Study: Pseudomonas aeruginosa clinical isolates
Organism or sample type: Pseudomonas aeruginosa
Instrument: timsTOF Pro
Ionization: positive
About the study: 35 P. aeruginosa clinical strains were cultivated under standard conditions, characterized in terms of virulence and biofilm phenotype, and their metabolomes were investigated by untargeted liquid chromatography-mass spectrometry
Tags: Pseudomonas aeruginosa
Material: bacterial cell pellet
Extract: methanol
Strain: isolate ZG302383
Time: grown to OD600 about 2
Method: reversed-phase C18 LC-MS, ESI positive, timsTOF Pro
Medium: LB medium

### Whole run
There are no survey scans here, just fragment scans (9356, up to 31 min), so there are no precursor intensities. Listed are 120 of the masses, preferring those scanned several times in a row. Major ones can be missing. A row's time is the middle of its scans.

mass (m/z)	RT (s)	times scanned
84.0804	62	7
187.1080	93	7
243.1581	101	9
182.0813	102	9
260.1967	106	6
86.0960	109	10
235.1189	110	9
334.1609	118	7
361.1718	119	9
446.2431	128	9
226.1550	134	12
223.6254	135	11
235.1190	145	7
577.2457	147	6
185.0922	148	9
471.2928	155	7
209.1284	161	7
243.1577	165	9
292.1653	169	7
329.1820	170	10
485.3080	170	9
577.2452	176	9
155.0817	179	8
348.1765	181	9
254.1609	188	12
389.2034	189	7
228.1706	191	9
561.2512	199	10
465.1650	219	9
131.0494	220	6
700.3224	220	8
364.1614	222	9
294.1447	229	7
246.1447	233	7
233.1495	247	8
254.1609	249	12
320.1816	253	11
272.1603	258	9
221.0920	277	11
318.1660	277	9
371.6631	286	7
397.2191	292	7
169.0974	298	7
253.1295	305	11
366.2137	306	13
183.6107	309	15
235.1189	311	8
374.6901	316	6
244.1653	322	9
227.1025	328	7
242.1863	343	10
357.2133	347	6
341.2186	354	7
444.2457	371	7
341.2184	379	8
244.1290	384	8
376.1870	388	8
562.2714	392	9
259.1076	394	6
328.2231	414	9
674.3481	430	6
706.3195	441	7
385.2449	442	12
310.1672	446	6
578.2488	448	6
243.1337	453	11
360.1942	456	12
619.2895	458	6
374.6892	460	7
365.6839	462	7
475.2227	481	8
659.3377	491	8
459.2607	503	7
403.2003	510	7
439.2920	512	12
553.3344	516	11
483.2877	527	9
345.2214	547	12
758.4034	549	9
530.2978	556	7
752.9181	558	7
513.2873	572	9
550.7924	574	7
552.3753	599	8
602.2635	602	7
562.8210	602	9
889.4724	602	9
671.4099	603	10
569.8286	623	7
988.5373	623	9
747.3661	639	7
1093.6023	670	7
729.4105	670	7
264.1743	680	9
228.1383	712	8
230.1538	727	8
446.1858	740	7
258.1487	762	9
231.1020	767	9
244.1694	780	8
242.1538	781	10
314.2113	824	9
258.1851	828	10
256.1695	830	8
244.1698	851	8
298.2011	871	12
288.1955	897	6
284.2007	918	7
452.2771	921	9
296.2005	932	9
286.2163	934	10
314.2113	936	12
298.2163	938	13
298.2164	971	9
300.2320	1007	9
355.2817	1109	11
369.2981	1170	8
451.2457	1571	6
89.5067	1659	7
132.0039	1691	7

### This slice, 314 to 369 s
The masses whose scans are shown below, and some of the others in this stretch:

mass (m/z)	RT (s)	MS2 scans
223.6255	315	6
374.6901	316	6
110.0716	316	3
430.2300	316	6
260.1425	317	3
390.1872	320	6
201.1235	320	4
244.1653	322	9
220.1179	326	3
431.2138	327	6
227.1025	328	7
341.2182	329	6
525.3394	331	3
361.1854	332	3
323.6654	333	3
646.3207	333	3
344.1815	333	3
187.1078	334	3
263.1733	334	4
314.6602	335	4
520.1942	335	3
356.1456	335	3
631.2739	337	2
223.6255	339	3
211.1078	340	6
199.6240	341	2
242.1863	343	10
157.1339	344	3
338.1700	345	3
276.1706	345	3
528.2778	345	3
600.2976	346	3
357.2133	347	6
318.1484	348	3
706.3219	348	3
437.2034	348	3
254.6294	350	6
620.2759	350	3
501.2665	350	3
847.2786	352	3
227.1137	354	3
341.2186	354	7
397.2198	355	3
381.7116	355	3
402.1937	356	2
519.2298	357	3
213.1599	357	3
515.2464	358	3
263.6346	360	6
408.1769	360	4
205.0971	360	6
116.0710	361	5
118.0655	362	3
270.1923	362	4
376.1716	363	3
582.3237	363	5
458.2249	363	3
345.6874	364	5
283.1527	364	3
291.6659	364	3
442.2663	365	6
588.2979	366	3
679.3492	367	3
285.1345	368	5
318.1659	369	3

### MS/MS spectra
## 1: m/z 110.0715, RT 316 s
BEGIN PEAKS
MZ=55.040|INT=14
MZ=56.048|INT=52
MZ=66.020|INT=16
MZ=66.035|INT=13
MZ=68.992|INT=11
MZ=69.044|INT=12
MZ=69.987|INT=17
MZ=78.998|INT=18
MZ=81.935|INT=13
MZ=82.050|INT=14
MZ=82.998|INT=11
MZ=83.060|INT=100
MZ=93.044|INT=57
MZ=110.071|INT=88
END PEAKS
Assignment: Likely formula C5H7N3 ([M+H]+, ion C5H8N3+). A better scan would help confirm this. Confidence 0.85.
Peaks:
  110.071: C5H8N3+ (precursor)
  93.044: C5H5N2+
  83.060: C4H7N2+
  69.044: C3H5N2+
  66.020: C3H2N2+•
Possible structures for C5H7N3 [M+H]+ (probability):
  2-(1H-imidazol-5-yl)ethenamine, NC=Cc1cnc[nH]1 0.06
  3,4-diaminopyridine, N=c1cc[nH]cc1N 0.04
  other 0.90

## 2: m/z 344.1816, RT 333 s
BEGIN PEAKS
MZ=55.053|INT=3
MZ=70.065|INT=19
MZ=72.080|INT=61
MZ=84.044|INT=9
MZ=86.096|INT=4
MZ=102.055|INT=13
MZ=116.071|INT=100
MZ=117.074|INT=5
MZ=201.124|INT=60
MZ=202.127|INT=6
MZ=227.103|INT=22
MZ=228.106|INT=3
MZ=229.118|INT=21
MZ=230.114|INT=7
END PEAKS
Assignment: Tentatively Glu-Val-Pro, CC(C)C(NC(=O)C(N)CCC(=O)O)C(=O)N1CCCC1C(=O)O or a related isomer (C15H25N3O6, [M+H]+). Confidence 0.55. Likely class: Carboxylic acids and derivatives.
Peaks:
  230.114: C9H16N3O4+
  229.118: C10H17N2O4+
  227.103: C10H15N2O4+
  201.124: C9H17N2O3+
  116.071: C5H10NO2+
  102.055: C4H8NO2+
  86.096: C5H12N+
  84.044: C4H6NO+
  72.080: C4H10N+
  70.065: C4H8N+

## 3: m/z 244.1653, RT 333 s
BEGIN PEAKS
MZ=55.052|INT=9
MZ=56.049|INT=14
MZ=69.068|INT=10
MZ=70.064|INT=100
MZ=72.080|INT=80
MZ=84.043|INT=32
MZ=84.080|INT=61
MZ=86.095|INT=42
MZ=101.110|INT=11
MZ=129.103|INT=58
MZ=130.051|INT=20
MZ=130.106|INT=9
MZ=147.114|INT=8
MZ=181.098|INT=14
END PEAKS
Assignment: Likely formula C11H21N3O3 ([M+H]+, ion C11H22N3O3+). A better scan would help confirm this. Confidence 0.78.
Peaks:
  181.098: C9H13N2O2+
  129.103: C6H13N2O+
  84.080: C5H10N+
  72.080: C4H10N+
  70.064: C4H8N+
  56.049: C3H6N+
Possible structures for C11H21N3O3 [M+H]+ (probability):
  prolyllysine, NCCCCC(NC(=O)C1CCCN1)C(=O)O 0.13
  Lysylproline, NCCCCC(N)C(=O)N1CCCC1C(=O)O 0.03
  other 0.84

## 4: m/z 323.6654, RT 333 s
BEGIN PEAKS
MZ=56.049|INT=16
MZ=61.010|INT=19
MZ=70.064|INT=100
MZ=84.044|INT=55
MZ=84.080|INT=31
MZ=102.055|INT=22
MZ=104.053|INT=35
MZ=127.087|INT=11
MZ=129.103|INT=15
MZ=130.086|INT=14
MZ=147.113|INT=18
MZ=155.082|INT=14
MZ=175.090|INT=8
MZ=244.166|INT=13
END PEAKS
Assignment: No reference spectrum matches. No confident formula. Fragments with one fitting formula: 102.055 C4H8NO2+, 84.080 C5H10N+, 56.049 C3H6N+.

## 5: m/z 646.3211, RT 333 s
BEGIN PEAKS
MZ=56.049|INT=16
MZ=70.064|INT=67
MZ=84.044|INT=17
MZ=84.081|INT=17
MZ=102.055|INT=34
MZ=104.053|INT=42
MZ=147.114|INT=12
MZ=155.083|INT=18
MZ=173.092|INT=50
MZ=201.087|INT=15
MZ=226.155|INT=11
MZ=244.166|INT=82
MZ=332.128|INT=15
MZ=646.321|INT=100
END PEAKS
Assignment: Tentatively CSCCC(NC(=O)C(C)NC(=O)C(N)CCC(=O)O)C(=O)NC(C)C(=O)N1CCCC1C(=O)NC(CCCCN)C(=O)O or a related isomer (C27H47N7O9S, [M+H]+). Confidence 0.58.
Peaks:
  646.321: C27H48N7O9S+ (precursor)
  244.166: C11H22N3O3+
  226.155: C11H20N3O2+
  201.087: C8H13N2O4+
  173.092: C7H13N2O3+
  147.114: C6H15N2O2+
  104.053: C4H10NS+
  102.055: C4H8NO2+
  84.081: C5H10N+
  84.044: C4H6NO+
  70.064: C4H8N+
  56.049: C3H6N+

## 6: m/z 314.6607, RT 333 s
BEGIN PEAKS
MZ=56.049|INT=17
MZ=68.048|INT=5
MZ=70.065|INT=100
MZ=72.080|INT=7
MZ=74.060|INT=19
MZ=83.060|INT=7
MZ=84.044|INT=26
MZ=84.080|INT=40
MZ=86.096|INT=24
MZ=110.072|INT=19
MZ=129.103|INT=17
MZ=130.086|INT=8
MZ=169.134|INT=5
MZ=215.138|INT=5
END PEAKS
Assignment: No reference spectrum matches. No confident formula. Fragments with one fitting formula: 84.080 C5H10N+, 84.044 C4H6NO+, 83.060 C4H7N2+, 74.060 C3H8NO+, 72.080 C4H10N+, 70.065 C4H8N+.

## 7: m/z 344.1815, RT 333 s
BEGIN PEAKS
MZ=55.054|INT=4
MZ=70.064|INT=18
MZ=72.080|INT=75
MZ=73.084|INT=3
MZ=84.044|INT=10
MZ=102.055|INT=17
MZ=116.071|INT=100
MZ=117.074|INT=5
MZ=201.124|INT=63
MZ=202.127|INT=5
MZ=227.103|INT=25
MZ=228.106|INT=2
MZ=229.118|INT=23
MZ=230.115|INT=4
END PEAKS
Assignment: Tentatively Glu-Val-Pro, CC(C)C(NC(=O)C(N)CCC(=O)O)C(=O)N1CCCC1C(=O)O or a related isomer (C15H25N3O6, [M+H]+). Confidence 0.56.
Peaks:
  229.118: C10H17N2O4+
  227.103: C10H15N2O4+
  201.124: C9H17N2O3+
  116.071: C5H10NO2+
  102.055: C4H8NO2+
  84.044: C4H6NO+
  72.080: C4H10N+
  70.064: C4H8N+
  55.054: C4H7+

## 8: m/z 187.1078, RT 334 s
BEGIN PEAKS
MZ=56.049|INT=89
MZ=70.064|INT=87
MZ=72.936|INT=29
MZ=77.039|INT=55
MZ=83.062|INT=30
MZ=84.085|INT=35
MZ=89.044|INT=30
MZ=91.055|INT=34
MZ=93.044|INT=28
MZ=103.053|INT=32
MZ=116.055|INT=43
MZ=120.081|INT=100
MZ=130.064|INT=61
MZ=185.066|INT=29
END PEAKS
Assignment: Ion formula probably C8H15N2O3+.

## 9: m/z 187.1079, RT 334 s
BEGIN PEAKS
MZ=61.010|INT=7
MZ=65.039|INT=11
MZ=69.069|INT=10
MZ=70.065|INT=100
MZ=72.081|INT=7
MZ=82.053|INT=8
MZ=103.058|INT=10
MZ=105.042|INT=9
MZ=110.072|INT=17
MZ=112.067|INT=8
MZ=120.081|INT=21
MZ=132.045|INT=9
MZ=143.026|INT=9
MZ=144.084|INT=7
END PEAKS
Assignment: Likely formula C8H14N2O3 ([M+H]+, ion C8H15N2O3+). Confidence 0.87.
Peaks:
  72.081: C4H10N+
  70.065: C4H8N+
  65.039: C5H5+

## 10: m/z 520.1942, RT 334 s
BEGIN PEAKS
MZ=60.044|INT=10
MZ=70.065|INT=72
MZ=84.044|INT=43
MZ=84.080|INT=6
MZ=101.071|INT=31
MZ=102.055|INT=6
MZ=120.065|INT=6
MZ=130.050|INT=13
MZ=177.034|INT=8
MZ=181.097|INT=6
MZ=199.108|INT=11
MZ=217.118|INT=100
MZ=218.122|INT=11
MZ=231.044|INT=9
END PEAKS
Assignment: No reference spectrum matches. No confident formula. Fragments with one fitting formula: 130.050 C5H8NO3+, 120.065 C4H10NO3+, 102.055 C4H8NO2+, 101.071 C4H9N2O+, 84.080 C5H10N+, 70.065 C4H8N+, 60.044 C2H6NO+.

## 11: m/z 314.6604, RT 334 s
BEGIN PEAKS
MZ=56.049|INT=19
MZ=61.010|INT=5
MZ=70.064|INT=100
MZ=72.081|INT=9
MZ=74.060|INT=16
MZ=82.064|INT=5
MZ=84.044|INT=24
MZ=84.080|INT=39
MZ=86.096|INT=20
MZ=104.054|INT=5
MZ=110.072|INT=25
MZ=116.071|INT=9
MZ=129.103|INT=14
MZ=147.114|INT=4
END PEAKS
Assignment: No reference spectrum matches. No confident formula. Fragments with one fitting formula: 86.096 C5H12N+, 84.080 C5H10N+, 84.044 C4H6NO+, 74.060 C3H8NO+, 72.081 C4H10N+, 56.049 C3H6N+.

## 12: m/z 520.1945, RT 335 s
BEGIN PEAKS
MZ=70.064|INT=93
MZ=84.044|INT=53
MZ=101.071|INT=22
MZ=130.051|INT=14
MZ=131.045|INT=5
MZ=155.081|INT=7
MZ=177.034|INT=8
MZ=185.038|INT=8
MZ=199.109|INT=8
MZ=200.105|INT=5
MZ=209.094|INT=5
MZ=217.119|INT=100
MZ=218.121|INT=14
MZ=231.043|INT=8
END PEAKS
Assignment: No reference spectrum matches. No confident formula. Fragments with one fitting formula: 101.071 C4H9N2O+, 84.044 C4H6NO+.

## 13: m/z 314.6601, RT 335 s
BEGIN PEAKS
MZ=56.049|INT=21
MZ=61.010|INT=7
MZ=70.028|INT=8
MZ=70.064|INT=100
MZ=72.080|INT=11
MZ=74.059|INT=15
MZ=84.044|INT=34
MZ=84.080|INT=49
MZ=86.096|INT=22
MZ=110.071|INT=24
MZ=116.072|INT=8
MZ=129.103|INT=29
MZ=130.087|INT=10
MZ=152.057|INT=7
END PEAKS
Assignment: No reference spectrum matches. No confident formula. Fragments with one fitting formula: 110.071 C5H8N3+, 86.096 C5H12N+, 84.080 C5H10N+, 84.044 C4H6NO+, 70.028 C3H4NO+, 56.049 C3H6N+.

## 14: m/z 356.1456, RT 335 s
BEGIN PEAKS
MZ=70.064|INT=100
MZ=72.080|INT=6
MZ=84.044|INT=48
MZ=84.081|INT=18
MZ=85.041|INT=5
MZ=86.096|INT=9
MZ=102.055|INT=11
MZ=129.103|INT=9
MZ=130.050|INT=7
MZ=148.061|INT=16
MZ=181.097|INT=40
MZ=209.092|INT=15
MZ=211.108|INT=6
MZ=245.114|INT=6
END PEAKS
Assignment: Likely formula C15H21N3O7 ([M+H]+, ion C15H22N3O7+). Confidence 0.89.
Peaks:
  245.114: C10H17N2O5+
  211.108: C10H15N2O3+
  209.092: C10H13N2O3+
  181.097: C9H13N2O2+
  148.061: C5H10NO4+
  130.050: C5H8NO3+
  129.103: C6H13N2O+
  102.055: C4H8NO2+
  86.096: C5H12N+
  85.041: C3H5N2O+
  84.081: C5H10N+
  84.044: C4H6NO+
  72.080: C4H10N+
  70.064: C4H8N+
Possible structures (probability):
  O=C(O)CCC(NC(=O)C1CCCN1C(=O)C1CCC(=O)N1)C(=O)O as [M+H]+ (in silico) 0.18
  Glu-Pro-Glu, NC(CCC(=O)O)C(=O)N1CCCC1C(=O)NC(CCC(=O)O)C(=O)O as [M+H-H2O]+ 0.04
  other 0.78

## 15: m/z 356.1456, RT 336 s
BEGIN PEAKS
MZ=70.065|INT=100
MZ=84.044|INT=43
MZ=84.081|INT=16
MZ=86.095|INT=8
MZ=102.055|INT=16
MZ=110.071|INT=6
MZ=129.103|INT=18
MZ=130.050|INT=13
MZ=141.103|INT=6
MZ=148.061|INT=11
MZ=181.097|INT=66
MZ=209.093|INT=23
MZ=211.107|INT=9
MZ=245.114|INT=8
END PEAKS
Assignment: Likely formula C15H21N3O7 ([M+H]+, ion C15H22N3O7+). Confidence 0.88.
Peaks:
  245.114: C10H17N2O5+
  209.093: C10H13N2O3+
  181.097: C9H13N2O2+
  148.061: C5H10NO4+
  141.103: C7H13N2O+
  130.050: C5H8NO3+
  129.103: C6H13N2O+
  110.071: C5H8N3+
  102.055: C4H8NO2+
  84.081: C5H10N+
  84.044: C4H6NO+
  70.065: C4H8N+
Possible structures (probability):
  O=C(O)CCC(NC(=O)C1CCCN1C(=O)C1CCC(=O)N1)C(=O)O as [M+H]+ (in silico) 0.18
  Glu-Pro-Glu, NC(CCC(=O)O)C(=O)N1CCCC1C(=O)NC(CCC(=O)O)C(=O)O as [M+H-H2O]+ 0.04
  other 0.78

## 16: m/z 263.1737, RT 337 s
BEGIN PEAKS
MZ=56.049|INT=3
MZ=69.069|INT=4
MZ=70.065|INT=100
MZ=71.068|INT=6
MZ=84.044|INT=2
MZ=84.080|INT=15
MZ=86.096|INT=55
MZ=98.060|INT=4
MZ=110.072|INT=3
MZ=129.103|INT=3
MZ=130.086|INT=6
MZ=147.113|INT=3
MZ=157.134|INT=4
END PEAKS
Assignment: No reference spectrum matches. No confident formula. Fragments with one fitting formula: 130.086 C6H12NO2+, 86.096 C5H12N+, 84.080 C5H10N+, 70.065 C4H8N+.

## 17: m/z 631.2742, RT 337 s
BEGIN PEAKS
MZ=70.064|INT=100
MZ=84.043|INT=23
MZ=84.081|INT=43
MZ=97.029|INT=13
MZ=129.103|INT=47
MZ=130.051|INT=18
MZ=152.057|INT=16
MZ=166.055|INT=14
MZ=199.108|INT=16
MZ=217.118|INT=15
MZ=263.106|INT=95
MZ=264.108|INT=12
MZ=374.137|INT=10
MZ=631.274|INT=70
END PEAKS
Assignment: Likely formula C26H42N6O10S ([M+H]+, ion C26H43N6O10S+). Confidence 0.82.
Peaks:
  631.274: C26H43N6O10S+ (precursor)
  217.118: C9H17N2O4+
  199.108: C9H15N2O3+
  166.055: C8H10N2S+•
  152.057: C5H6N5O+
  130.051: C5H8NO3+
  129.103: C6H13N2O+
  97.029: C5H5O2+
  84.081: C5H10N+
  70.064: C4H8N+
Possible structures for C26H42N6O10S [M+H]+ (probability):
  CS(=O)CCC(NC(=O)C1CCCN1C(=O)C(CCC(=O)O)NC(=O)C(CCCCN)NC(=O)C1CCC(=O)N1)C(=O)O (in silico) 0.11
  other 0.89

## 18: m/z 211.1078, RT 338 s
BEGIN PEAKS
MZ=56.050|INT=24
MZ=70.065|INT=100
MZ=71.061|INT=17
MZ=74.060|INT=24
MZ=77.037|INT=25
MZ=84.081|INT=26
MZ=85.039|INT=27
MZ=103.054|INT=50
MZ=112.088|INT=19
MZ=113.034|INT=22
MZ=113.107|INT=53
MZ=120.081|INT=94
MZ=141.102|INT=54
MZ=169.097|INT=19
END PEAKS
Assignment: Ion formula probably C10H15N2O3+. Confidence 0.71. Likely class: Carboxylic acids and derivatives.
Peaks:
  169.097: C8H13N2O2+
  141.102: C7H13N2O+
  120.081: C8H10N+
  113.107: C6H13N2+
  113.034: C4H5N2O2+
  103.054: C8H7+
  85.039: C3H5N2O+
  84.081: C5H10N+
  74.060: C3H8NO+
  71.061: C3H7N2+
  70.065: C4H8N+
  56.050: C3H6N+

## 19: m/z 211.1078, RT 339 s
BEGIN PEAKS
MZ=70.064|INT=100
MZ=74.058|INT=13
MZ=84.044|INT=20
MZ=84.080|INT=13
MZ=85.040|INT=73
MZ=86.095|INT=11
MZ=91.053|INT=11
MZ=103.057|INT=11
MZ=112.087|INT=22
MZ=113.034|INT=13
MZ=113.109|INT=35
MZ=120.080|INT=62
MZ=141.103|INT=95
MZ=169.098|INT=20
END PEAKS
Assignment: Ion formula probably C10H15N2O3+. Confidence 0.71.
Peaks:
  169.098: C8H13N2O2+
  141.103: C7H13N2O+
  120.080: C8H10N+
  113.034: C4H5N2O2+
  85.040: C3H5N2O+
  84.080: C5H10N+
  84.044: C4H6NO+
  70.064: C4H8N+

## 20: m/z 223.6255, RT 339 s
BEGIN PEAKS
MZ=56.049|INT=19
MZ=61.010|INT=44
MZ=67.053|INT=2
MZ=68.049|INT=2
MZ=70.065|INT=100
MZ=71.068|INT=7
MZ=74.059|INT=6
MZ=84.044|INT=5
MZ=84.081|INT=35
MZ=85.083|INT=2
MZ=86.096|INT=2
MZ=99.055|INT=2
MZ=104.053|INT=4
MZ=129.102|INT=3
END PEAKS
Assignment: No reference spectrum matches. No confident formula.

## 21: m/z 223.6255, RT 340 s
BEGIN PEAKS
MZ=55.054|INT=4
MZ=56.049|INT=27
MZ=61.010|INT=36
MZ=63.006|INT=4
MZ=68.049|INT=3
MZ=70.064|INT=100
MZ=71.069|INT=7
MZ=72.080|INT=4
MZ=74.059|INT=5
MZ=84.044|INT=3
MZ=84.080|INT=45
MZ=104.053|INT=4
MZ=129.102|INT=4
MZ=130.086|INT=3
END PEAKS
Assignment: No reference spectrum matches. No confident formula.

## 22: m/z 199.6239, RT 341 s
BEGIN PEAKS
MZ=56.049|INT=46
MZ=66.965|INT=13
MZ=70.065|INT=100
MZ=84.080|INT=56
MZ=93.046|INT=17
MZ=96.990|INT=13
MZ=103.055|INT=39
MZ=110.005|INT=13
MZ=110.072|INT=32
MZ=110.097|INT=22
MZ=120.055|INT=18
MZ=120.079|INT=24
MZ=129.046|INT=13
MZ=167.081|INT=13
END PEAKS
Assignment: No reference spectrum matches. No confident formula.

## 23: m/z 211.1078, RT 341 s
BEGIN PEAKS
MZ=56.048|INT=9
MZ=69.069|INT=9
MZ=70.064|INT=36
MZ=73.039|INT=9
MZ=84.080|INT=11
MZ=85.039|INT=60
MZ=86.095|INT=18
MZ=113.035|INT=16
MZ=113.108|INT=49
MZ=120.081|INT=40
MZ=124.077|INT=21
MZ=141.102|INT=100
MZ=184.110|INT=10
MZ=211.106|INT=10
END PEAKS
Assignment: Likely formula C10H14N2O3 ([M+H]+, ion C10H15N2O3+). Confidence 0.81.
Peaks:
  211.106: C10H15N2O3+ (precursor)
  141.102: C7H13N2O+
  124.077: C7H10NO+
  120.081: C8H10N+
  113.108: C6H13N2+
  113.035: C4H5N2O2+
  85.039: C3H5N2O+
  73.039: C2H5N2O+

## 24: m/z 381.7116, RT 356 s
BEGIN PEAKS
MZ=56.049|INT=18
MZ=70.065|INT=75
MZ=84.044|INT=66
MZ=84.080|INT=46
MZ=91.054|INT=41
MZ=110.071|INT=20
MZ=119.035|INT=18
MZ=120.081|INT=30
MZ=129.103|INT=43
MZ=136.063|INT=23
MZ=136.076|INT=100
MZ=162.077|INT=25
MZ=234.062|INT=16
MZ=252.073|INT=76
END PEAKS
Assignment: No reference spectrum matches. No confident formula. Fragments with one fitting formula: 136.076 C8H10NO+, 129.103 C6H13N2O+, 120.081 C8H10N+, 119.035 C5H3N4+, 110.071 C5H8N3+, 91.054 C7H7+, 84.044 C4H6NO+, 70.065 C4H8N+, 56.049 C3H6N+.

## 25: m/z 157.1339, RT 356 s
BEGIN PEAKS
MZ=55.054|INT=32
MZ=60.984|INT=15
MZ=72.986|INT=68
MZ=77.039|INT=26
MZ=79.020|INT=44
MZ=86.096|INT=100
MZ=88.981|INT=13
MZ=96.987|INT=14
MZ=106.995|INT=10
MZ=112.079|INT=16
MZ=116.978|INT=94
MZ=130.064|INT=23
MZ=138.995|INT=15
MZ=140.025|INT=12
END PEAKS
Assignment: Ion formula probably C8H17N2O+. May be an in-source fragment. Much of the strong signal is not assigned to this ion.

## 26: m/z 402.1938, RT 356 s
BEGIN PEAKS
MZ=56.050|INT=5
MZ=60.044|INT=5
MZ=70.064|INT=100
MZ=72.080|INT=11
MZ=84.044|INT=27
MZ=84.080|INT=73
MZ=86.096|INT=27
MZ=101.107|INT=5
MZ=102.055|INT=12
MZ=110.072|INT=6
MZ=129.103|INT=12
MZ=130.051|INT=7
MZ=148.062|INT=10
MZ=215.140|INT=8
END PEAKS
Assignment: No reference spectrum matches. No confident formula. Fragments with one fitting formula: 130.051 C5H8NO3+, 129.103 C6H13N2O+, 102.055 C4H8NO2+, 60.044 C2H6NO+.

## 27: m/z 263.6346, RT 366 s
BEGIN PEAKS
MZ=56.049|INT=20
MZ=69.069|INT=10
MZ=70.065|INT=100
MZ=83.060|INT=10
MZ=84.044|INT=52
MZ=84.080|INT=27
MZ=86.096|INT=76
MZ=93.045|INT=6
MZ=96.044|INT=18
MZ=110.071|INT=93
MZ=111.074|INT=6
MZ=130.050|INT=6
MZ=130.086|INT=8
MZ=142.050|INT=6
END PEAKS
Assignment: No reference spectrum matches. No confident formula.

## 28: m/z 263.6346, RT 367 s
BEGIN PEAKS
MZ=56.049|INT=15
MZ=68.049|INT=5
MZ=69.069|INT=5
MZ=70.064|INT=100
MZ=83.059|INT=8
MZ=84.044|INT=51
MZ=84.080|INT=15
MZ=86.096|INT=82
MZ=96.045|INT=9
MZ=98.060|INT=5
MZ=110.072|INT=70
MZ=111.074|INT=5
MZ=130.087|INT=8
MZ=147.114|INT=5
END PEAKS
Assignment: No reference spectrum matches. No confident formula.

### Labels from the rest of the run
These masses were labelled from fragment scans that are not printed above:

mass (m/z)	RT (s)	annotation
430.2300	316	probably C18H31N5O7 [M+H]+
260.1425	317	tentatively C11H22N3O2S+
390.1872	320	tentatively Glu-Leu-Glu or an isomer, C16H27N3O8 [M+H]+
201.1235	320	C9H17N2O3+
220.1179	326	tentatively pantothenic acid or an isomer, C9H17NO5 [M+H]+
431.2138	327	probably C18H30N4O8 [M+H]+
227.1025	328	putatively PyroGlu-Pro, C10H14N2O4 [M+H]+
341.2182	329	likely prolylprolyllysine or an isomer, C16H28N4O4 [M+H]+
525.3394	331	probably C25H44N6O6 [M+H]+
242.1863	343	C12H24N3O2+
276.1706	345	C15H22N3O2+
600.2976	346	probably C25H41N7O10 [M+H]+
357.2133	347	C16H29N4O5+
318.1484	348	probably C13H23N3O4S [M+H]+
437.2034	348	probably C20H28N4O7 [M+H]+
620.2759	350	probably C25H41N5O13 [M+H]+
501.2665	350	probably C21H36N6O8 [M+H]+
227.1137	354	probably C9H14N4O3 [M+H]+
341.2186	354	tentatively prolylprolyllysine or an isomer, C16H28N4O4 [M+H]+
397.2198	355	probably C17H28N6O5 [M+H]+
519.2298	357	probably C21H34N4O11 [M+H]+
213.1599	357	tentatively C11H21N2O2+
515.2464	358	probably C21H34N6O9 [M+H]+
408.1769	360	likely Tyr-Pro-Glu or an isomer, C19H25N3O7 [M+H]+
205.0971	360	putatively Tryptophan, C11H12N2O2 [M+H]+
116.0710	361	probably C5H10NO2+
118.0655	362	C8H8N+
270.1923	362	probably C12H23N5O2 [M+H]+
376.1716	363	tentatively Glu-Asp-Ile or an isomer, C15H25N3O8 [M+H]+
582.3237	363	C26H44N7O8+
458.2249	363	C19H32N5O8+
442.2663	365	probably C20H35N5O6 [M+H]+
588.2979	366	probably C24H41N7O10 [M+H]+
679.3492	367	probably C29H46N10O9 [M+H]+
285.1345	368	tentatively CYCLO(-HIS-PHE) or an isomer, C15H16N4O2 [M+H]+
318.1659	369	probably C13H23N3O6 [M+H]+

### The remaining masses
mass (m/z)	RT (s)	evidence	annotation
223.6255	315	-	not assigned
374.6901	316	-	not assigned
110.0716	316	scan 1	probably C5H7N3 [M+H]+
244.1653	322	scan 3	probably C11H21N3O3 [M+H]+
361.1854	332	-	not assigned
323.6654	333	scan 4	not assigned
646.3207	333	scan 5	tentatively CSCCC(NC(=O)C(C)NC(=O)C(N)CCC(=O)O)C(=O)NC(C)C(=O)N1CCCC1C(=O)NC(CCCCN)C(=O)O or an isomer, C27H47N7O9S [M+H]+
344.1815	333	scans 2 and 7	tentatively Glu-Val-Pro or an isomer, C15H25N3O6 [M+H]+
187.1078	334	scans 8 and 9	probably C8H14N2O3 [M+H]+
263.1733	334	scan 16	not assigned
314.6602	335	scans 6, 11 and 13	not assigned
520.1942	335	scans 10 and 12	not assigned
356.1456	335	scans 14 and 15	probably C15H21N3O7 [M+H]+
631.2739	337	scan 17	probably C26H42N6O10S [M+H]+
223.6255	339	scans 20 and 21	not assigned
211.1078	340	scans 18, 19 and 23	probably C10H14N2O3 [M+H]+
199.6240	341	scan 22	not assigned
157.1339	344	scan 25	tentatively C8H17N2O+ (the spectrum may be mixed)
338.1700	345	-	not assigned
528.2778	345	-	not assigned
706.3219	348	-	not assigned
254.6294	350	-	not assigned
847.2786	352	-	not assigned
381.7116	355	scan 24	not assigned
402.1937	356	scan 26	not assigned
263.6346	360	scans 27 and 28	not assigned
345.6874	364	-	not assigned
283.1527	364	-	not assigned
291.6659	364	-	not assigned